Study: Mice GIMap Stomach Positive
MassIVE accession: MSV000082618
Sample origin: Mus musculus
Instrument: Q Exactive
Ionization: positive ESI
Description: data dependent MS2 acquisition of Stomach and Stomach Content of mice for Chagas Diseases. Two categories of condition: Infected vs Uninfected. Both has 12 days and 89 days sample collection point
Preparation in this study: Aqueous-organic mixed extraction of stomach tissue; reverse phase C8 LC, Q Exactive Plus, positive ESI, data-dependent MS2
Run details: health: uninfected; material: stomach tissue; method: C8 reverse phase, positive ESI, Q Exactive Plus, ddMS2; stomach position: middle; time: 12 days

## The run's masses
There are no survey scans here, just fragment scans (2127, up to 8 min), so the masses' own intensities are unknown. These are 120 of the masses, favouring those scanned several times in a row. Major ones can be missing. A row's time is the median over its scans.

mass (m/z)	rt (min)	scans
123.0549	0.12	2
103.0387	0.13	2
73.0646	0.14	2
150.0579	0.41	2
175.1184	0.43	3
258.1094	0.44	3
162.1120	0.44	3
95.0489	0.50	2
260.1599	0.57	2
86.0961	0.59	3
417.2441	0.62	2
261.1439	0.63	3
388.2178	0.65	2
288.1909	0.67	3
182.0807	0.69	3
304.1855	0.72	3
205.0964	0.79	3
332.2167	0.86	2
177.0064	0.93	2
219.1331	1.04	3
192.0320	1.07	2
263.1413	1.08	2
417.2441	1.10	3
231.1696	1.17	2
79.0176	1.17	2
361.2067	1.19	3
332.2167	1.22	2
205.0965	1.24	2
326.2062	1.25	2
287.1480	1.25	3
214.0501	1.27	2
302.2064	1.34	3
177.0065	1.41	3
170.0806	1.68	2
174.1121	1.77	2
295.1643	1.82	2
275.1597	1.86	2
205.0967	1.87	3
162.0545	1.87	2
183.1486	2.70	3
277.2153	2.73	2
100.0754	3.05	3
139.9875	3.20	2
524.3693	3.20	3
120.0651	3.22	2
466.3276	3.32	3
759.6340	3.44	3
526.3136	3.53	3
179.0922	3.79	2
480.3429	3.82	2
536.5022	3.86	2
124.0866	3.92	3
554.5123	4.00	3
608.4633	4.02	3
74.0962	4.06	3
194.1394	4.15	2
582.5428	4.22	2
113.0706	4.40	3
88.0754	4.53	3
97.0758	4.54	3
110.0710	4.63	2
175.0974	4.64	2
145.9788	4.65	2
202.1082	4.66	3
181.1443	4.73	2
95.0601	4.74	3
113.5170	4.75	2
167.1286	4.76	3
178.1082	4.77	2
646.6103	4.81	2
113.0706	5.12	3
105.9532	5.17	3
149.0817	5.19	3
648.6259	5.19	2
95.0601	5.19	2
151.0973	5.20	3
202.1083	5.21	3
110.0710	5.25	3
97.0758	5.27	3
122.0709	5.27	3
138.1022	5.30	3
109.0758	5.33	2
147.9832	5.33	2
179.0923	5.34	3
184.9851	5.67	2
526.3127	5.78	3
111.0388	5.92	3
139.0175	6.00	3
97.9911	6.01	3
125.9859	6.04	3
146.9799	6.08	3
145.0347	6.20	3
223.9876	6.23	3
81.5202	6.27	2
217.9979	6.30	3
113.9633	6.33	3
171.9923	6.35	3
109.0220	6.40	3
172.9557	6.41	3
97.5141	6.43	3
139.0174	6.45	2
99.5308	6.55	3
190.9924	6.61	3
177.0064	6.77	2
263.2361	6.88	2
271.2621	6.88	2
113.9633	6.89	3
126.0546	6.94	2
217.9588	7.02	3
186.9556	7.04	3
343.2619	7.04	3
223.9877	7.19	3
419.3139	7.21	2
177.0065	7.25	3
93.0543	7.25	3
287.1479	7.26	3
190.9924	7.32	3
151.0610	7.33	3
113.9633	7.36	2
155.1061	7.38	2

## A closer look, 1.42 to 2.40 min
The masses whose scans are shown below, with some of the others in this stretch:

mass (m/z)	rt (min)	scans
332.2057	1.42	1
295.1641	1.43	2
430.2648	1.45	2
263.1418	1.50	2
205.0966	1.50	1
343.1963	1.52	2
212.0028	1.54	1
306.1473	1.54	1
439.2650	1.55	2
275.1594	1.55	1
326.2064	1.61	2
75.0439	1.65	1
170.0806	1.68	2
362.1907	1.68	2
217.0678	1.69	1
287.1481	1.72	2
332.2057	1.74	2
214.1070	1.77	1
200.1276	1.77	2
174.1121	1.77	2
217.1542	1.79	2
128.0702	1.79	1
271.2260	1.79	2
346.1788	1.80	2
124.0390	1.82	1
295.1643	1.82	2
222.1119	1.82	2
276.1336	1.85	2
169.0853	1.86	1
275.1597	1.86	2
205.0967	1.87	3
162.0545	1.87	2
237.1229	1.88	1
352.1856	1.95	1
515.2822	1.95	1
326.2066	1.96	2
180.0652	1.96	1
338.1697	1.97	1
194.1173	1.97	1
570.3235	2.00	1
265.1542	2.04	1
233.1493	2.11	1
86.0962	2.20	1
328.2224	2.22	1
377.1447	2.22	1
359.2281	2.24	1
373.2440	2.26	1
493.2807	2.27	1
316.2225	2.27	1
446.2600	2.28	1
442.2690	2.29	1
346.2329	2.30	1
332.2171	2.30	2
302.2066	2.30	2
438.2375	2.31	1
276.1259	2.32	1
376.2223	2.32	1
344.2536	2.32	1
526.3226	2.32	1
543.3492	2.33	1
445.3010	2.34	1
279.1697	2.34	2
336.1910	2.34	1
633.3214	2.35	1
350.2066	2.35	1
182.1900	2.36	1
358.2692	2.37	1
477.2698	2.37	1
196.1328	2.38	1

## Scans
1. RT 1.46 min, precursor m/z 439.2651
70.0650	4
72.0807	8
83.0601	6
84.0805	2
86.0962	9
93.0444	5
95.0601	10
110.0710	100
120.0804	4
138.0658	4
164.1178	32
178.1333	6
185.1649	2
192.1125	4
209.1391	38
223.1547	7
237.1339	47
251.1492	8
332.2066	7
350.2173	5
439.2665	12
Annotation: Likely formula C20H34N6O5 ([M+H]+, ion C20H35N6O5+). (p = 0.99). Likely class: Polypeptides.
Peak assignments: m/z 70.0650 C4H8N+; m/z 72.0807 C4H10N+; m/z 83.0601 C4H7N2+; m/z 86.0962 C5H12N+; m/z 93.0444 C5H5N2+; m/z 95.0601 C5H7N2+; m/z 110.0710 C5H8N3+; m/z 164.1178 C9H14N3+; m/z 178.1333 C10H16N3+; m/z 209.1391 C10H17N4O+; m/z 223.1547 C11H19N4O+; m/z 237.1339 C11H17N4O2+; m/z 251.1492 C12H19N4O2+; m/z 332.2066 C17H26N5O2+; m/z 350.2173 C17H28N5O3+ (loss of C3H7NO2); m/z 439.2665 C20H35N6O5+ (precursor)

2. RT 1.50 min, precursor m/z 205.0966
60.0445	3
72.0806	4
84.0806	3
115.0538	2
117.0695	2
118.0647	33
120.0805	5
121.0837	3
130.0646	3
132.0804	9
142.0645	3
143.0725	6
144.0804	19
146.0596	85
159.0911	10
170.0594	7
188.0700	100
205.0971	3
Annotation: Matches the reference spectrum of Tryptophan. Formula C11H12N2O2, ion [M+H]+, structure NC(Cc1c[nH]c2ccccc12)C(=O)O. No standard was run, so an isomer is possible. Class: Organoheterocyclic compounds > Indoles and derivatives.
Peak assignments: m/z 115.0538 C9H7+ (loss of C2H6N2O2); m/z 117.0695 C9H9+ (loss of C2H4N2O2); m/z 118.0647 C8H8N+ (piece *c1c[nH]c2ccccc12); m/z 130.0646 C9H8N+ indolylmethyl (quinolinium); m/z 132.0804 C9H10N+ (piece *Cc1c[nH]c2ccccc12); m/z 142.0645 C10H8N+ (loss of CH5NO2); m/z 144.0804 C10H10N+ (loss of CH3NO2); m/z 146.0596 C9H8NO+ (loss of C2H5NO); m/z 159.0911 C10H11N2+ tryptophan immonium; m/z 170.0594 C11H8NO+ (loss of H2O + NH3); m/z 188.0700 C11H10NO2+ (loss of NH3); m/z 205.0971 C11H13N2O2+ (precursor)

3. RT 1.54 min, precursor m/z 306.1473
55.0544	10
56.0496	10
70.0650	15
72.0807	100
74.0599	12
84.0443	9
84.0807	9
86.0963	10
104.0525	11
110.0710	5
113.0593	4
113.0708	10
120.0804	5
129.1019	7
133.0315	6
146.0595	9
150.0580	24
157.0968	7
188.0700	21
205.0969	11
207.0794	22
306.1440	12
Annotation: Likely formula C12H23N3O4S ([M+H]+, ion C12H24N3O4S+). (p = 0.94). Likely class: Carboxylic acids and derivatives.
Candidates for C12H23N3O4S [M+H]+, with the chance of each: Val-Gly-Met, CSCCC(NC(=O)CNC(=O)C(N)C(C)C)C(=O)O (0.23); Gly-Val-Met, CSCCC(NC(=O)C(NC(=O)CN)C(C)C)C(=O)O (0.10); something else (0.67)
Peak assignments: m/z 55.0544 C4H7+; m/z 56.0496 C3H6N+; m/z 70.0650 C4H8N+; m/z 72.0807 C4H10N+; m/z 74.0599 C3H8NO+; m/z 84.0443 C4H6NO+; m/z 84.0807 C5H10N+; m/z 86.0963 C5H12N+; m/z 104.0525 C4H10NS+; m/z 110.0710 C5H8N3+; m/z 113.0708 C5H9N2O+; m/z 120.0804 C8H10N+; m/z 129.1019 C6H13N2O+; m/z 133.0315 C5H9O2S+; m/z 146.0595 C9H8NO+; m/z 150.0580 C5H12NO2S+; m/z 157.0968 C7H13N2O2+; m/z 205.0969 C11H13N2O2+; m/z 207.0794 C7H15N2O3S+ (loss of C5H9NO); m/z 306.1440 C12H24N3O4S+ (precursor)

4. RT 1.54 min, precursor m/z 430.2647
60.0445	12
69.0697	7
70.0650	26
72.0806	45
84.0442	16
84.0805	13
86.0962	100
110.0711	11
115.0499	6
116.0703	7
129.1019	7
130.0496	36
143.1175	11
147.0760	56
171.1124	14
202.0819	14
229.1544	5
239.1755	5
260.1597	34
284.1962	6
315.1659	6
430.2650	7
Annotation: Likely formula C19H35N5O6 ([M+H]+, ion C19H36N5O6+). (p = 0.98).
Peak assignments: m/z 60.0445 C2H6NO+; m/z 69.0697 C5H9+; m/z 70.0650 C4H8N+; m/z 72.0806 C4H10N+; m/z 84.0442 C4H6NO+; m/z 84.0805 C5H10N+; m/z 86.0962 C5H12N+; m/z 110.0711 C5H8N3+; m/z 115.0499 C4H7N2O2+; m/z 116.0703 C5H10NO2+; m/z 129.1019 C6H13N2O+; m/z 130.0496 C5H8NO3+; m/z 143.1175 C7H15N2O+; m/z 147.0760 C5H11N2O3+; m/z 171.1124 C8H15N2O2+; m/z 202.0819 C7H12N3O4+; m/z 229.1544 C11H21N2O3+; m/z 239.1755 C13H23N2O2+; m/z 260.1597 C11H22N3O4+; m/z 284.1962 C14H26N3O3+; m/z 315.1659 C13H23N4O5+; m/z 430.2650 C19H36N5O6+ (precursor)

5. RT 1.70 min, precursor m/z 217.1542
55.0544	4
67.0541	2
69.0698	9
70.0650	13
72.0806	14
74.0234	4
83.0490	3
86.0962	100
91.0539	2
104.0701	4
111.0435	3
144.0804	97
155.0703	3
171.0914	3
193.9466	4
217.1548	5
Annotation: Likely formula C10H20N2O3 ([M+H]+, ion C10H21N2O3+). (p = 0.98). Likely class: Carboxylic acids and derivatives.
Peak assignments: m/z 55.0544 C4H7+; m/z 69.0698 C5H9+; m/z 70.0650 C4H8N+; m/z 72.0806 C4H10N+; m/z 74.0234 C2H4NO2+; m/z 86.0962 C5H12N+; m/z 104.0701 C4H10NO2+; m/z 217.1548 C10H21N2O3+ (precursor)

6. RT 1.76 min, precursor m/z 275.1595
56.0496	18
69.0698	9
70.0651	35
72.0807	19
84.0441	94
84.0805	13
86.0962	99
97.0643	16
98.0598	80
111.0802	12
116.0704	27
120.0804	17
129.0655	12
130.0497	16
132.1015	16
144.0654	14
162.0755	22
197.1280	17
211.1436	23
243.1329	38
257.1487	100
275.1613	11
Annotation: Likely formula C12H22N2O5 ([M+H]+, ion C12H23N2O5+). (p = 0.99). Likely class: Carboxylic acids and derivatives.
Peak assignments: m/z 56.0496 C3H6N+; m/z 69.0698 C5H9+; m/z 70.0651 C4H8N+; m/z 72.0807 C4H10N+; m/z 84.0441 C4H6NO+; m/z 84.0805 C5H10N+; m/z 86.0962 C5H12N+; m/z 97.0643 C6H9O+; m/z 98.0598 C5H8NO+; m/z 111.0802 C7H11O+; m/z 116.0704 C5H10NO2+; m/z 120.0804 C8H10N+; m/z 129.0655 C5H9N2O2+; m/z 130.0497 C5H8NO3+; m/z 132.1015 C6H14NO2+; m/z 144.0654 C6H10NO3+; m/z 162.0755 C6H12NO4+; m/z 197.1280 C10H17N2O2+ (loss of C2H6O3); m/z 211.1436 C11H19N2O2+ (loss of CH2O2 + H2O); m/z 243.1329 C11H19N2O4+ (loss of CH4O); m/z 257.1487 C12H21N2O4+ (loss of H2O); m/z 275.1613 C12H23N2O5+ (precursor)

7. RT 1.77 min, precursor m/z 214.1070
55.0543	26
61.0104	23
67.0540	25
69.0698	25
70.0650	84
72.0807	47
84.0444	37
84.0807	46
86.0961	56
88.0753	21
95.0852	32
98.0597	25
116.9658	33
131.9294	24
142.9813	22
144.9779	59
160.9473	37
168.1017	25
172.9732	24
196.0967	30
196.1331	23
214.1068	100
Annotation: Composition C10H16NO4+; not identified further. (p = 0.99).
Peak assignments: m/z 55.0543 C4H7+; m/z 67.0540 C5H7+; m/z 69.0698 C5H9+; m/z 70.0650 C4H8N+; m/z 72.0807 C4H10N+; m/z 84.0444 C4H6NO+; m/z 84.0807 C5H10N+; m/z 86.0961 C5H12N+; m/z 88.0753 C4H10NO+; m/z 95.0852 C7H11+; m/z 98.0597 C5H8NO+; m/z 168.1017 C9H14NO2+ (loss of CH2O2); m/z 196.0967 C10H14NO3+ (loss of H2O); m/z 214.1068 C10H16NO4+ (precursor)

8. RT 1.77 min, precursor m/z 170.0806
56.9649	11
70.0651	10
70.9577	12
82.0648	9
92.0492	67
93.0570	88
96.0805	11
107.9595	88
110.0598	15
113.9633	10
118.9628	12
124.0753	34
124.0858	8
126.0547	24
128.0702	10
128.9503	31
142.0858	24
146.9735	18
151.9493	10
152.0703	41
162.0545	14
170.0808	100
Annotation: Composition C8H12NO3+; not identified further. (p = 0.93).
Peak assignments: m/z 70.0651 C4H8N+; m/z 82.0648 C5H8N+ (loss of C3H4O3); m/z 92.0492 C6H6N+ (loss of C2H6O3); m/z 93.0570 C6H7N+•; m/z 96.0805 C6H10N+ (loss of C2H2O3); m/z 110.0598 C6H8NO+ (loss of C2H4O2); m/z 124.0753 C7H10NO+ (loss of CH2O2); m/z 126.0547 C6H8NO2+ (loss of C2H4O); m/z 128.0702 C6H10NO2+ (loss of C2H2O); m/z 142.0858 C7H12NO2+ (loss of CO); m/z 152.0703 C8H10NO2+ (loss of H2O); m/z 170.0808 C8H12NO3+ (precursor)

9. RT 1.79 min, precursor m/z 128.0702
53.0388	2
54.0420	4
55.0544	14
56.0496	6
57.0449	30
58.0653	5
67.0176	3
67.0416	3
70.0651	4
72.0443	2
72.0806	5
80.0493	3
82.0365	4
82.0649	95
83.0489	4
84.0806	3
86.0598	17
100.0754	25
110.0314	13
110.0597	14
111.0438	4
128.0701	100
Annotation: Composition C6H10NO2+; not identified further. (p = 1.00).
Peak assignments: m/z 55.0544 C4H7+ (loss of C2H3NO2); m/z 56.0496 C3H6N+ (loss of C3H4O2); m/z 58.0653 C3H8N+ (loss of C3H2O2); m/z 70.0651 C4H8N+ (loss of C2H2O2); m/z 72.0806 C4H10N+ (loss of C2O2); m/z 82.0649 C5H8N+ (loss of CH2O2); m/z 83.0489 C5H7O+ (loss of CH3NO); m/z 86.0598 C4H8NO+ (loss of C2H2O); m/z 100.0754 C5H10NO+ (loss of CO); m/z 110.0597 C6H8NO+ (loss of H2O); m/z 111.0438 C6H7O2+ (loss of NH3); m/z 128.0701 C6H10NO2+ (precursor)

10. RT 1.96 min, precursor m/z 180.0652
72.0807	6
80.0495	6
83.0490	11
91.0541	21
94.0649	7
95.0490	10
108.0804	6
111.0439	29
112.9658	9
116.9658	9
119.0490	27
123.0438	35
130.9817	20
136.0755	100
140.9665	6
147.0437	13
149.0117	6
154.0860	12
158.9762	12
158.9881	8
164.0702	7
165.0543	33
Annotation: Composition C9H10NO3+; not identified further. (p = 0.99).
Candidates for C9H11NO4 [M+H-H2O]+, with the chance of each: dopa, NC(Cc1ccc(O)c(O)c1)C(=O)O (0.06); N-Hydroxytyrosine, O=C(O)C(Cc1ccc(O)cc1)NO (0.04); something else (0.90)
Peak assignments: m/z 80.0495 C5H6N+; m/z 83.0490 C5H7O+ (loss of C4H3NO2); m/z 91.0541 C7H7+ (loss of C2H3NO3); m/z 94.0649 C6H8N+ (loss of C3H2O3); m/z 95.0490 C6H7O+ (loss of C3H3NO2); m/z 108.0804 C7H10N+ (loss of C2O3); m/z 111.0439 C6H7O2+ (loss of C3H3NO); m/z 119.0490 C8H7O+ (loss of CH3NO2); m/z 123.0438 C7H7O2+ (loss of C2H3NO); m/z 136.0755 C8H10NO+ (loss of CO2)

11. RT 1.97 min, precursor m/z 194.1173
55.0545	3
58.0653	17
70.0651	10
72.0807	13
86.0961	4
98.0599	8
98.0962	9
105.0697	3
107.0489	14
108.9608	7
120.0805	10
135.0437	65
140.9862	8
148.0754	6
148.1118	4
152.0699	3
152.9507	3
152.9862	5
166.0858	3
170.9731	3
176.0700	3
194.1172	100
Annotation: Composition C11H16NO2+; not identified further. (p = 1.00).
Candidates, with the chance of each: isoproterenol, CC(C)NCC(O)c1ccc(O)c(O)c1 as [M+H-H2O]+ (0.20); 2-phenyl-2-(propylamino)acetic acid, CCCNC(C(=O)O)c1ccccc1 as [M+H]+ (0.03); something else (0.77)
Peak assignments: m/z 55.0545 C4H7+; m/z 58.0653 C3H8N+; m/z 70.0651 C4H8N+; m/z 72.0807 C4H10N+; m/z 86.0961 C5H12N+; m/z 98.0599 C5H8NO+ (loss of C6H8O); m/z 98.0962 C6H12N+ (loss of C5H4O2); m/z 105.0697 C8H9+ (loss of C3H7NO2); m/z 107.0489 C7H7O+ (loss of C4H9NO); m/z 120.0805 C8H10N+ (loss of C3H6O2); m/z 135.0437 C8H7O2+ (loss of C3H9N); m/z 148.0754 C9H10NO+ (loss of C2H6O); m/z 148.1118 C10H14N+ (loss of CH2O2); m/z 152.0699 C8H10NO2+ (loss of C3H6); m/z 166.0858 C9H12NO2+ (loss of C2H4); m/z 194.1172 C11H16NO2+ (precursor)

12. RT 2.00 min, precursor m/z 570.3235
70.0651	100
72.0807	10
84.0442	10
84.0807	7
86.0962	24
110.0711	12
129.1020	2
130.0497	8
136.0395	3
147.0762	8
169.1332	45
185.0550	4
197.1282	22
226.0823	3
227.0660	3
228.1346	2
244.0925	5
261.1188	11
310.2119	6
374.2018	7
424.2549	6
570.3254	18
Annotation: Likely formula C25H43N7O8 ([M+H]+, ion C25H44N7O8+). (p = 1.00). Likely class: Polypeptides.
Candidates for C25H43N7O8 [M+H]+, with the chance of each: CCC(C)C(NC(=O)C(NC(=O)C1CCCN1)C(C)C)C(=O)NC(CC(N)=O)C(=O)NC(CCC(N)=O)C(=O)O (in silico) (0.16); something else (0.84)
Peak assignments: m/z 70.0651 C4H8N+; m/z 72.0807 C4H10N+; m/z 84.0442 C4H6NO+; m/z 84.0807 C5H10N+; m/z 86.0962 C5H12N+; m/z 110.0711 C5H8N3+; m/z 130.0497 C5H8NO3+; m/z 147.0762 C5H11N2O3+; m/z 169.1332 C9H17N2O+; m/z 185.0550 C7H9N2O4+; m/z 197.1282 C10H17N2O2+; m/z 261.1188 C9H17N4O5+; m/z 310.2119 C16H28N3O3+; m/z 374.2018 C15H28N5O6+; m/z 424.2549 C20H34N5O5+; m/z 570.3254 C25H44N7O8+ (precursor)

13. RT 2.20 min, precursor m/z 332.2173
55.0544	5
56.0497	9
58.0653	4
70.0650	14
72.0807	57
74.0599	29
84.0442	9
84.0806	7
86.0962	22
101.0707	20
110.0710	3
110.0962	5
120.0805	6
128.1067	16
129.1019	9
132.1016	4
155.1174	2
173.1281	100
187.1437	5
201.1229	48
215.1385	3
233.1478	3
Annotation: Likely formula C15H29N3O5 ([M+H]+, ion C15H30N3O5+). (p = 0.97).
Candidates for C15H29N3O5 [M+H]+, with the chance of each: Thr-Val-Leu, CC(C)CC(NC(=O)C(NC(=O)C(N)C(C)O)C(C)C)C(=O)O (0.20); Thr-Val-Ile, CCC(C)C(NC(=O)C(NC(=O)C(N)C(C)O)C(C)C)C(=O)O (0.14); something else (0.66)
Peak assignments: m/z 55.0544 C4H7+; m/z 56.0497 C3H6N+; m/z 70.0650 C4H8N+; m/z 72.0807 C4H10N+; m/z 74.0599 C3H8NO+; m/z 84.0442 C4H6NO+; m/z 84.0806 C5H10N+; m/z 86.0962 C5H12N+; m/z 101.0707 C4H9N2O+; m/z 110.0962 C7H12N+; m/z 120.0805 C8H10N+; m/z 128.1067 C7H14NO+; m/z 129.1019 C6H13N2O+; m/z 132.1016 C6H14NO2+; m/z 173.1281 C8H17N2O2+; m/z 187.1437 C9H19N2O2+; m/z 201.1229 C9H17N2O3+

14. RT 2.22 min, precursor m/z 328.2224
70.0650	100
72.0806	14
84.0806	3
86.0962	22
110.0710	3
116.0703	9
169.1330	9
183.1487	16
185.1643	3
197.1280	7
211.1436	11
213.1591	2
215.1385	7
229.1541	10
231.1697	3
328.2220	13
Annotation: Likely formula C16H29N3O4 ([M+H]+, ion C16H30N3O4+). (p = 0.98).
Candidates for C16H29N3O4 [M+H]+, with the chance of each: Ile-Pro-Val, CCC(C)C(N)C(=O)N1CCCC1C(=O)NC(C(=O)O)C(C)C (0.28); Leu-Pro-Val, CC(C)CC(N)C(=O)N1CCCC1C(=O)NC(C(=O)O)C(C)C (0.10); CCC(C)C(NC(=O)C1CCCN1C(=O)C(N)C(C)C)C(=O)O (0.03); something else (0.59)
Peak assignments: m/z 70.0650 C4H8N+; m/z 72.0806 C4H10N+; m/z 86.0962 C5H12N+; m/z 116.0703 C5H10NO2+; m/z 169.1330 C9H17N2O+; m/z 183.1487 C10H19N2O+; m/z 197.1280 C10H17N2O2+; m/z 211.1436 C11H19N2O2+; m/z 215.1385 C10H19N2O3+; m/z 229.1541 C11H21N2O3+ (loss of C5H9NO); m/z 328.2220 C16H30N3O4+ (precursor)

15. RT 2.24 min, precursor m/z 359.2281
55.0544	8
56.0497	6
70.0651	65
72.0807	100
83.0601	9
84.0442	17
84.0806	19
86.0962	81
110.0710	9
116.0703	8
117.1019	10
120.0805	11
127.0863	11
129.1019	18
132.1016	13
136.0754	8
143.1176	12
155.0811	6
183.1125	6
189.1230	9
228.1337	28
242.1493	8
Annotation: Likely formula C16H30N4O5 ([M+H]+, ion C16H31N4O5+). (p = 0.88).
Peak assignments: m/z 55.0544 C4H7+; m/z 56.0497 C3H6N+; m/z 70.0651 C4H8N+; m/z 72.0807 C4H10N+; m/z 83.0601 C4H7N2+; m/z 84.0442 C4H6NO+; m/z 84.0806 C5H10N+; m/z 86.0962 C5H12N+; m/z 110.0710 C5H8N3+; m/z 116.0703 C5H10NO2+; m/z 117.1019 C5H13N2O+; m/z 120.0805 C8H10N+; m/z 127.0863 C6H11N2O+; m/z 129.1019 C6H13N2O+; m/z 132.1016 C6H14NO2+; m/z 136.0754 C8H10NO+; m/z 143.1176 C7H15N2O+; m/z 155.0811 C7H11N2O2+; m/z 183.1125 C9H15N2O2+; m/z 189.1230 C8H17N2O3+; m/z 228.1337 C10H18N3O3+; m/z 242.1493 C11H20N3O3+

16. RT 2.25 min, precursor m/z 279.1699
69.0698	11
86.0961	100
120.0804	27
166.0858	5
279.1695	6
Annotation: [M+H]+ of C15H22N2O3; a weak lead is H-Leu-Phe-OH, CC(C)CC(N)C(=O)NC(Cc1ccccc1)C(=O)O or something close to it. (p = 0.53). Likely class: Carboxylic acids and derivatives.
Peak assignments: m/z 69.0698 C5H9+; m/z 86.0961 C5H12N+; m/z 120.0804 C8H10N+; m/z 166.0858 C9H12NO2+; m/z 279.1695 C15H23N2O3+ (precursor)

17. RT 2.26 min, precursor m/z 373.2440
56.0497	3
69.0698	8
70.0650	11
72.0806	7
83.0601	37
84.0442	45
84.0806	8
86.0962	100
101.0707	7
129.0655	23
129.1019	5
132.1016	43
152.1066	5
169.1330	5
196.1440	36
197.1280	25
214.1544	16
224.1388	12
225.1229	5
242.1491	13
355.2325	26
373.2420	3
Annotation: Likely formula C17H32N4O5 ([M+H]+, ion C17H33N4O5+). (p = 1.00).
Candidates for C17H32N4O5 [M+H]+, with the chance of each: Gln-Ile-Leu, CCC(C)C(NC(=O)C(N)CCC(N)=O)C(=O)NC(CC(C)C)C(=O)O (0.08); Gln-Leu-Ile, CCC(C)C(NC(=O)C(CC(C)C)NC(=O)C(N)CCC(N)=O)C(=O)O (0.05); Gln-Leu-Leu, CC(C)CC(NC(=O)C(CC(C)C)NC(=O)C(N)CCC(N)=O)C(=O)O (0.05); something else (0.82)
Peak assignments: m/z 69.0698 C5H9+; m/z 70.0650 C4H8N+; m/z 72.0806 C4H10N+; m/z 83.0601 C4H7N2+; m/z 84.0442 C4H6NO+; m/z 84.0806 C5H10N+; m/z 86.0962 C5H12N+; m/z 101.0707 C4H9N2O+; m/z 129.0655 C5H9N2O2+; m/z 129.1019 C6H13N2O+; m/z 132.1016 C6H14NO2+; m/z 152.1066 C9H14NO+; m/z 169.1330 C9H17N2O+; m/z 196.1440 C10H18N3O+; m/z 197.1280 C10H17N2O2+; m/z 214.1544 C10H20N3O2+; m/z 224.1388 C11H18N3O2+; m/z 225.1229 C11H17N2O3+; m/z 242.1491 C11H20N3O3+; m/z 355.2325 C17H31N4O4+ (loss of H2O); m/z 373.2420 C17H33N4O5+ (precursor)

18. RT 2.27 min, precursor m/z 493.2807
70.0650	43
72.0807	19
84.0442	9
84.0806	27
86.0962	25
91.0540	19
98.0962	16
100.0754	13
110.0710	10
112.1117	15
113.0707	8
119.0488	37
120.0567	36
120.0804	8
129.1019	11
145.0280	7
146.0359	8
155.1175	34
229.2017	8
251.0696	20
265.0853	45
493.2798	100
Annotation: Tentative composition C28H37N4O4+. (p = 0.55).
Candidates for C28H36N4O4 [M+H]+, with the chance of each: O=C1C2c3cc(ccc3OC2c2ccc(O)cc2)C2CC(O)=NCCCN1CCCCNCCCN2 (0.18); O=C1CC2NCCCNCCCCN(CCCN1)C(=O)C=Cc1ccc(O)c(c1)Oc1ccc2cc1 (0.14); O=C1CC2NCCCNCCCCN(CCCN1)C(=O)C1c3c(cccc32)OC1c1ccc(O)cc1 (0.04); something else (0.64)
Peak assignments: m/z 70.0650 C4H8N+; m/z 72.0807 C4H10N+; m/z 84.0442 C4H6NO+; m/z 84.0806 C5H10N+; m/z 86.0962 C5H12N+; m/z 91.0540 C7H7+; m/z 98.0962 C6H12N+; m/z 100.0754 C5H10NO+; m/z 110.0710 C5H8N3+; m/z 112.1117 C7H14N+; m/z 113.0707 C5H9N2O+; m/z 119.0488 C8H7O+; m/z 120.0567 C8H8O+•; m/z 120.0804 C8H10N+; m/z 129.1019 C6H13N2O+; m/z 145.0280 C9H5O2+; m/z 146.0359 C9H6O2+•; m/z 155.1175 C8H15N2O+; m/z 229.2017 C11H25N4O+; m/z 251.0696 C16H11O3+; m/z 265.0853 C17H13O3+; m/z 493.2798 C28H37N4O4+ (precursor)

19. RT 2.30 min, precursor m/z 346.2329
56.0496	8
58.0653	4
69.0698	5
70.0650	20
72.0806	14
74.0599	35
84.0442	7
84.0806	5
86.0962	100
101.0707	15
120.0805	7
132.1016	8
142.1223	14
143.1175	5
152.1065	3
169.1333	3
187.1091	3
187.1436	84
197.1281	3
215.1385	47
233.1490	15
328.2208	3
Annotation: Likely formula C16H31N3O5 ([M+H]+, ion C16H32N3O5+). (p = 0.99). Likely class: Polypeptides.
Candidates for C16H31N3O5 [M+H]+, with the chance of each: Thr-Ile-Ile, CCC(C)C(NC(=O)C(NC(=O)C(N)C(C)O)C(C)CC)C(=O)O (0.13); Thr-Ile-Leu, CCC(C)C(NC(=O)C(N)C(C)O)C(=O)NC(CC(C)C)C(=O)O (0.07); Thr-Leu-Ile, CCC(C)C(NC(=O)C(CC(C)C)NC(=O)C(N)C(C)O)C(=O)O (0.05); something else (0.75)
Peak assignments: m/z 56.0496 C3H6N+; m/z 69.0698 C5H9+; m/z 70.0650 C4H8N+; m/z 72.0806 C4H10N+; m/z 74.0599 C3H8NO+; m/z 84.0442 C4H6NO+; m/z 84.0806 C5H10N+; m/z 86.0962 C5H12N+; m/z 101.0707 C4H9N2O+; m/z 120.0805 C8H10N+; m/z 132.1016 C6H14NO2+; m/z 142.1223 C8H16NO+; m/z 143.1175 C7H15N2O+; m/z 187.1436 C9H19N2O2+; m/z 215.1385 C10H19N2O3+; m/z 233.1490 C10H21N2O4+

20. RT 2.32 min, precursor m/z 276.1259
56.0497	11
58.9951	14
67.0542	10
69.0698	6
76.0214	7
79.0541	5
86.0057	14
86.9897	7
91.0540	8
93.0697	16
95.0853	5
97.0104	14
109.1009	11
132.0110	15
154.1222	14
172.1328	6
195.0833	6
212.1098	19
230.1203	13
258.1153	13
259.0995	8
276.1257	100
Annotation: Tentatively 2-(7-carboxyheptyl)-1,3-thiazolidine-4-carboxylic acid, O=C(O)CCCCCCCC1NC(C(=O)O)CS1 (C12H21NO4S, [M+H]+). (p = 0.68). Likely class: Carboxylic acids and derivatives.
Candidates for C12H21NO4S [M+H]+, with the chance of each: 2-(7-carboxyheptyl)-1,3-thiazolidine-4-carboxylic acid, O=C(O)CCCCCCCC1NC(C(=O)O)CS1 (0.68); something else (0.32)
Peak assignments: m/z 56.0497 C3H6N+; m/z 58.9951 C2H3S+; m/z 67.0542 C5H7+; m/z 69.0698 C5H9+; m/z 76.0214 C2H6NS+; m/z 79.0541 C6H7+; m/z 86.0057 C3H4NS+; m/z 86.9897 C3H3OS+; m/z 91.0540 C7H7+; m/z 93.0697 C7H9+; m/z 95.0853 C7H11+; m/z 97.0104 C5H5S+; m/z 109.1009 C8H13+; m/z 132.0110 C4H6NO2S+; m/z 154.1222 C9H16NO+; m/z 172.1328 C9H18NO2+; m/z 195.0833 C11H15OS+; m/z 212.1098 C11H18NOS+ (loss of CH2O2 + H2O); m/z 230.1203 C11H20NO2S+ (loss of CH2O2); m/z 258.1153 C12H20NO3S+ (loss of H2O); m/z 259.0995 C12H19O4S+ (loss of NH3); m/z 276.1257 C12H22NO4S+ (precursor)

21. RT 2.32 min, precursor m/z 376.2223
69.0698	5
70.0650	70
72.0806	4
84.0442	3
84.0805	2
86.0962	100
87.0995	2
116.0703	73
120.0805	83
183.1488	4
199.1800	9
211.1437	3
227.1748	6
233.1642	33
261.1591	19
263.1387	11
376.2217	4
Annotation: [M+H]+ of C20H29N3O4; a weak lead is Leu-Phe-Pro, CC(C)CC(N)C(=O)NC(Cc1ccccc1)C(=O)N1CCCC1C(=O)O or something close to it. (p = 0.52).
Candidates for C20H29N3O4 [M+H]+, with the chance of each: Leu-Phe-Pro, CC(C)CC(N)C(=O)NC(Cc1ccccc1)C(=O)N1CCCC1C(=O)O (0.25); Ile-Phe-Pro, CCC(C)C(N)C(=O)NC(Cc1ccccc1)C(=O)N1CCCC1C(=O)O (0.09); Phe-Leu-Pro, CC(C)CC(NC(=O)C(N)Cc1ccccc1)C(=O)N1CCCC1C(=O)O (0.04); Phe-Ile-Pro, CCC(C)C(NC(=O)C(N)Cc1ccccc1)C(=O)N1CCCC1C(=O)O (0.04); something else (0.58)
Peak assignments: m/z 69.0698 C5H9+; m/z 70.0650 C4H8N+; m/z 86.0962 C5H12N+; m/z 116.0703 C5H10NO2+; m/z 120.0805 C8H10N+; m/z 183.1488 C10H19N2O+; m/z 199.1800 C11H23N2O+; m/z 227.1748 C12H23N2O2+; m/z 233.1642 C14H21N2O+; m/z 261.1591 C15H21N2O2+; m/z 263.1387 C14H19N2O3+; m/z 376.2217 C20H30N3O4+ (precursor)

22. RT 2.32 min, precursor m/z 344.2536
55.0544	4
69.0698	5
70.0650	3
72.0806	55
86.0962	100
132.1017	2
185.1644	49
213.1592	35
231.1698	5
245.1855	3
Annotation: Likely formula C17H33N3O4 ([M+H]+, ion C17H34N3O4+). (p = 0.99). Likely class: Polypeptides.
Candidates for C17H33N3O4 [M+H]+, with the chance of each: Val-Ile-Ile, CCC(C)C(NC(=O)C(NC(=O)C(N)C(C)C)C(C)CC)C(=O)O (0.06); Val-Ile-Leu, CCC(C)C(NC(=O)C(N)C(C)C)C(=O)NC(CC(C)C)C(=O)O (0.04); Val-Leu-Ile, CCC(C)C(NC(=O)C(CC(C)C)NC(=O)C(N)C(C)C)C(=O)O (0.03); something else (0.87)
Peak assignments: m/z 69.0698 C5H9+; m/z 72.0806 C4H10N+; m/z 86.0962 C5H12N+; m/z 185.1644 C10H21N2O+; m/z 213.1592 C11H21N2O2+; m/z 231.1698 C11H23N2O3+

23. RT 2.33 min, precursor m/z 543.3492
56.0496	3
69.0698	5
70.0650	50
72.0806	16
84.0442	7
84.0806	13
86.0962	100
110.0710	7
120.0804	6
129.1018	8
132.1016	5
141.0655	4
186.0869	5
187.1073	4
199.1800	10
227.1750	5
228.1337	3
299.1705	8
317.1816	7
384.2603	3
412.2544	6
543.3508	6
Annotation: Small ions: 132.1016 C6H14NO2+, 129.1018 C6H13N2O+, 120.0804 C8H10N+, 110.0710 C5H8N3+, 86.0962 C5H12N+, 84.0806 C5H10N+, 84.0442 C4H6NO+, 72.0806 C4H10N+, 70.0650 C4H8N+, 69.0698 C5H9+. Commonly read as 86.0962 (leucine or isoleucine immonium), 70.0650 (proline immonium), though other structures fit.

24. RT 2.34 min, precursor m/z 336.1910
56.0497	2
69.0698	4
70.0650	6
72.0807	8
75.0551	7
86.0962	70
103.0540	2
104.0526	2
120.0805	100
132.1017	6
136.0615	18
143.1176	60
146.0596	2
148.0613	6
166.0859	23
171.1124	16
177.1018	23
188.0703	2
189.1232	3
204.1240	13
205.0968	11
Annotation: Likely formula C17H25N3O4 ([M+H]+, ion C17H26N3O4+). (p = 0.98).
Candidates for C17H25N3O4 [M+H]+, with the chance of each: Gly-Ile-Phe, CCC(C)C(NC(=O)CN)C(=O)NC(Cc1ccccc1)C(=O)O (0.22); Gly-Leu-Phe, CC(C)CC(NC(=O)CN)C(=O)NC(Cc1ccccc1)C(=O)O (0.19); something else (0.59)
Peak assignments: m/z 69.0698 C5H9+; m/z 70.0650 C4H8N+; m/z 72.0807 C4H10N+; m/z 75.0551 C2H7N2O+; m/z 86.0962 C5H12N+; m/z 120.0805 C8H10N+; m/z 132.1017 C6H14NO2+; m/z 143.1176 C7H15N2O+; m/z 166.0859 C9H12NO2+; m/z 171.1124 C8H15N2O2+; m/z 177.1018 C10H13N2O+; m/z 205.0968 C11H13N2O2+

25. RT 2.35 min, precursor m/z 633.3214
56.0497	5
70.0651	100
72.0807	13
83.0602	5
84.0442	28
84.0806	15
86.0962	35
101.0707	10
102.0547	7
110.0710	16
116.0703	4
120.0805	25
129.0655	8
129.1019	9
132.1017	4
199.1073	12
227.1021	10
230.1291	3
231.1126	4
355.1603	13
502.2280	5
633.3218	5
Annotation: Small ions: 129.1019 C6H13N2O+, 129.0655 C5H9N2O2+, 120.0805 C8H10N+, 110.0710 C5H8N3+, 102.0547 C4H8NO2+, 101.0707 C4H9N2O+, 86.0962 C5H12N+, 84.0806 C5H10N+, 84.0442 C4H6NO+, 72.0807 C4H10N+, 70.0651 C4H8N+, 56.0497 C3H6N+. Commonly read as 120.0805 (phenylalanine immonium), 110.0710 (histidine immonium), 86.0962 (leucine or isoleucine immonium), though other structures fit.

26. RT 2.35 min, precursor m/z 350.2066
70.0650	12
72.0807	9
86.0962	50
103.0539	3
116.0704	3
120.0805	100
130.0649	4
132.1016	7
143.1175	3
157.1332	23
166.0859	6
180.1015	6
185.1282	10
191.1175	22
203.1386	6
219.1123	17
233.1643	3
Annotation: Likely formula C18H27N3O4 ([M+H]+, ion C18H28N3O4+). (p = 0.98).
Candidates for C18H27N3O4 [M+H]+, with the chance of each: Ala-Phe-Leu, CC(C)CC(NC(=O)C(Cc1ccccc1)NC(=O)C(C)N)C(=O)O (0.16); Ala-Phe-Ile, CCC(C)C(NC(=O)C(Cc1ccccc1)NC(=O)C(C)N)C(=O)O (0.12); something else (0.72)
Peak assignments: m/z 70.0650 C4H8N+; m/z 72.0807 C4H10N+; m/z 86.0962 C5H12N+; m/z 120.0805 C8H10N+; m/z 132.1016 C6H14NO2+; m/z 157.1332 C8H17N2O+; m/z 166.0859 C9H12NO2+; m/z 180.1015 C10H14NO2+; m/z 185.1282 C9H17N2O2+; m/z 191.1175 C11H15N2O+; m/z 203.1386 C9H19N2O3+; m/z 219.1123 C12H15N2O2+

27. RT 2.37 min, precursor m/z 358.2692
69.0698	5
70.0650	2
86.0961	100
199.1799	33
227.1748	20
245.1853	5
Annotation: Likely formula C18H35N3O4 ([M+H]+, ion C18H36N3O4+). (p = 0.99).
Candidates for C18H35N3O4 [M+H]+, with the chance of each: Leu-leu-leu, CC(C)CC(N)C(=O)NC(CC(C)C)C(=O)NC(CC(C)C)C(=O)O (0.15); Ile-Ile-Ile, CCC(C)C(N)C(=O)NC(C(=O)NC(C(=O)O)C(C)CC)C(C)CC (0.04); something else (0.81)
Peak assignments: m/z 69.0698 C5H9+; m/z 86.0961 C5H12N+; m/z 199.1799 C11H23N2O+; m/z 227.1748 C12H23N2O2+; m/z 245.1853 C12H25N2O3+

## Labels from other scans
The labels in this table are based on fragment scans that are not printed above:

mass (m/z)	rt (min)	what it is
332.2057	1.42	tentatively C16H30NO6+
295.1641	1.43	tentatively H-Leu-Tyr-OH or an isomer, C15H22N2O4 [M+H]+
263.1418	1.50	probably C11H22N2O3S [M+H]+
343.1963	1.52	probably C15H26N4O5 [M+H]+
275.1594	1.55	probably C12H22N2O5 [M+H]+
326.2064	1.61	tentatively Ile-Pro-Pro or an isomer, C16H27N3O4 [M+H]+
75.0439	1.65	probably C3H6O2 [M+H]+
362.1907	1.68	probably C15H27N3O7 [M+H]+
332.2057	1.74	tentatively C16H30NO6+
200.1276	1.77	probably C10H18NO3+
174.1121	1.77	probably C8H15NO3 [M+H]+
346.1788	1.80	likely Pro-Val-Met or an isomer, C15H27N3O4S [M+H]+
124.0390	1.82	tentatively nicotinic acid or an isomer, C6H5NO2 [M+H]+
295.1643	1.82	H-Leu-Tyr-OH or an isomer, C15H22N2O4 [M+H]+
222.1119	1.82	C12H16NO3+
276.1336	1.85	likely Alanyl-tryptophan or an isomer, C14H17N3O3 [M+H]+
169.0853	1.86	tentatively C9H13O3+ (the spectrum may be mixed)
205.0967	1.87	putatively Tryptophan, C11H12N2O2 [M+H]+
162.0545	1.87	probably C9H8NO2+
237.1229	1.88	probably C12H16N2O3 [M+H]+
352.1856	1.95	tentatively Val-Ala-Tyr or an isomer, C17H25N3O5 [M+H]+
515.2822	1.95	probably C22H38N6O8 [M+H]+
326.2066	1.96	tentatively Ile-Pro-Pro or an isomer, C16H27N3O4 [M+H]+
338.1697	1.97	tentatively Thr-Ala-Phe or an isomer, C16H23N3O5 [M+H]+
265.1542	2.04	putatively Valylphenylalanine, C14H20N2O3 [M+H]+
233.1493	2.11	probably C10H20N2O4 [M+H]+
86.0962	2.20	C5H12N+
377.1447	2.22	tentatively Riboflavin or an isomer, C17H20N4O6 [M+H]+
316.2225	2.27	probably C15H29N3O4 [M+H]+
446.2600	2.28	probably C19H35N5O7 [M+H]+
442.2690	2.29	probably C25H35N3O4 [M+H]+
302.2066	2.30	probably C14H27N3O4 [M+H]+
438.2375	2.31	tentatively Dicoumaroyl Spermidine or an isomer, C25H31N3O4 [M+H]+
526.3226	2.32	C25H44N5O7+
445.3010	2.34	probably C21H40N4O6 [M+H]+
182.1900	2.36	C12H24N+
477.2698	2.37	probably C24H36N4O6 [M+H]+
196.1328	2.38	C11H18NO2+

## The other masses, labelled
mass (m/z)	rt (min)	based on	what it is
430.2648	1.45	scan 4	probably C19H35N5O6 [M+H]+
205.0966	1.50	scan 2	putatively Tryptophan, C11H12N2O2 [M+H]+
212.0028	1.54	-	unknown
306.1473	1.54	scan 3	probably C12H23N3O4S [M+H]+
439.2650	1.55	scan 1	probably C20H34N6O5 [M+H]+
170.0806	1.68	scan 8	C8H12NO3+
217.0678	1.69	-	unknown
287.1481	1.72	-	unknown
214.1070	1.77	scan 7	C10H16NO4+
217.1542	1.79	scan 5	probably C10H20N2O3 [M+H]+
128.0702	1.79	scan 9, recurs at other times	C6H10NO2+ (perhaps background, or a peak's tail)
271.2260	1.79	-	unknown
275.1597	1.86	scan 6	probably C12H22N2O5 [M+H]+
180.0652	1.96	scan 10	C9H10NO3+
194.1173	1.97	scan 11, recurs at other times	C11H16NO2+ (perhaps background, or a peak's tail)
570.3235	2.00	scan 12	probably C25H43N7O8 [M+H]+
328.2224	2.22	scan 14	probably C16H29N3O4 [M+H]+
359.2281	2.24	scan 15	probably C16H30N4O5 [M+H]+
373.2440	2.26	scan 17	probably C17H32N4O5 [M+H]+
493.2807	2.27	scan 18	tentatively C28H37N4O4+
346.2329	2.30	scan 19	probably C16H31N3O5 [M+H]+
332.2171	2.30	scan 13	probably C15H29N3O5 [M+H]+
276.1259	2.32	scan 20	tentatively 2-(7-carboxyheptyl)-1,3-thiazolidine-4-carboxylic acid, C12H21NO4S [M+H]+
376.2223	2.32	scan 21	tentatively Leu-Phe-Pro or an isomer, C20H29N3O4 [M+H]+
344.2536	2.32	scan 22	probably C17H33N3O4 [M+H]+
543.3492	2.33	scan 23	unknown
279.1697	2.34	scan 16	tentatively H-Leu-Phe-OH or an isomer, C15H22N2O3 [M+H]+
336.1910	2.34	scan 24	probably C17H25N3O4 [M+H]+
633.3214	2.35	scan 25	unknown
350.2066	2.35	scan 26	probably C18H27N3O4 [M+H]+
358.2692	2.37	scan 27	probably C18H35N3O4 [M+H]+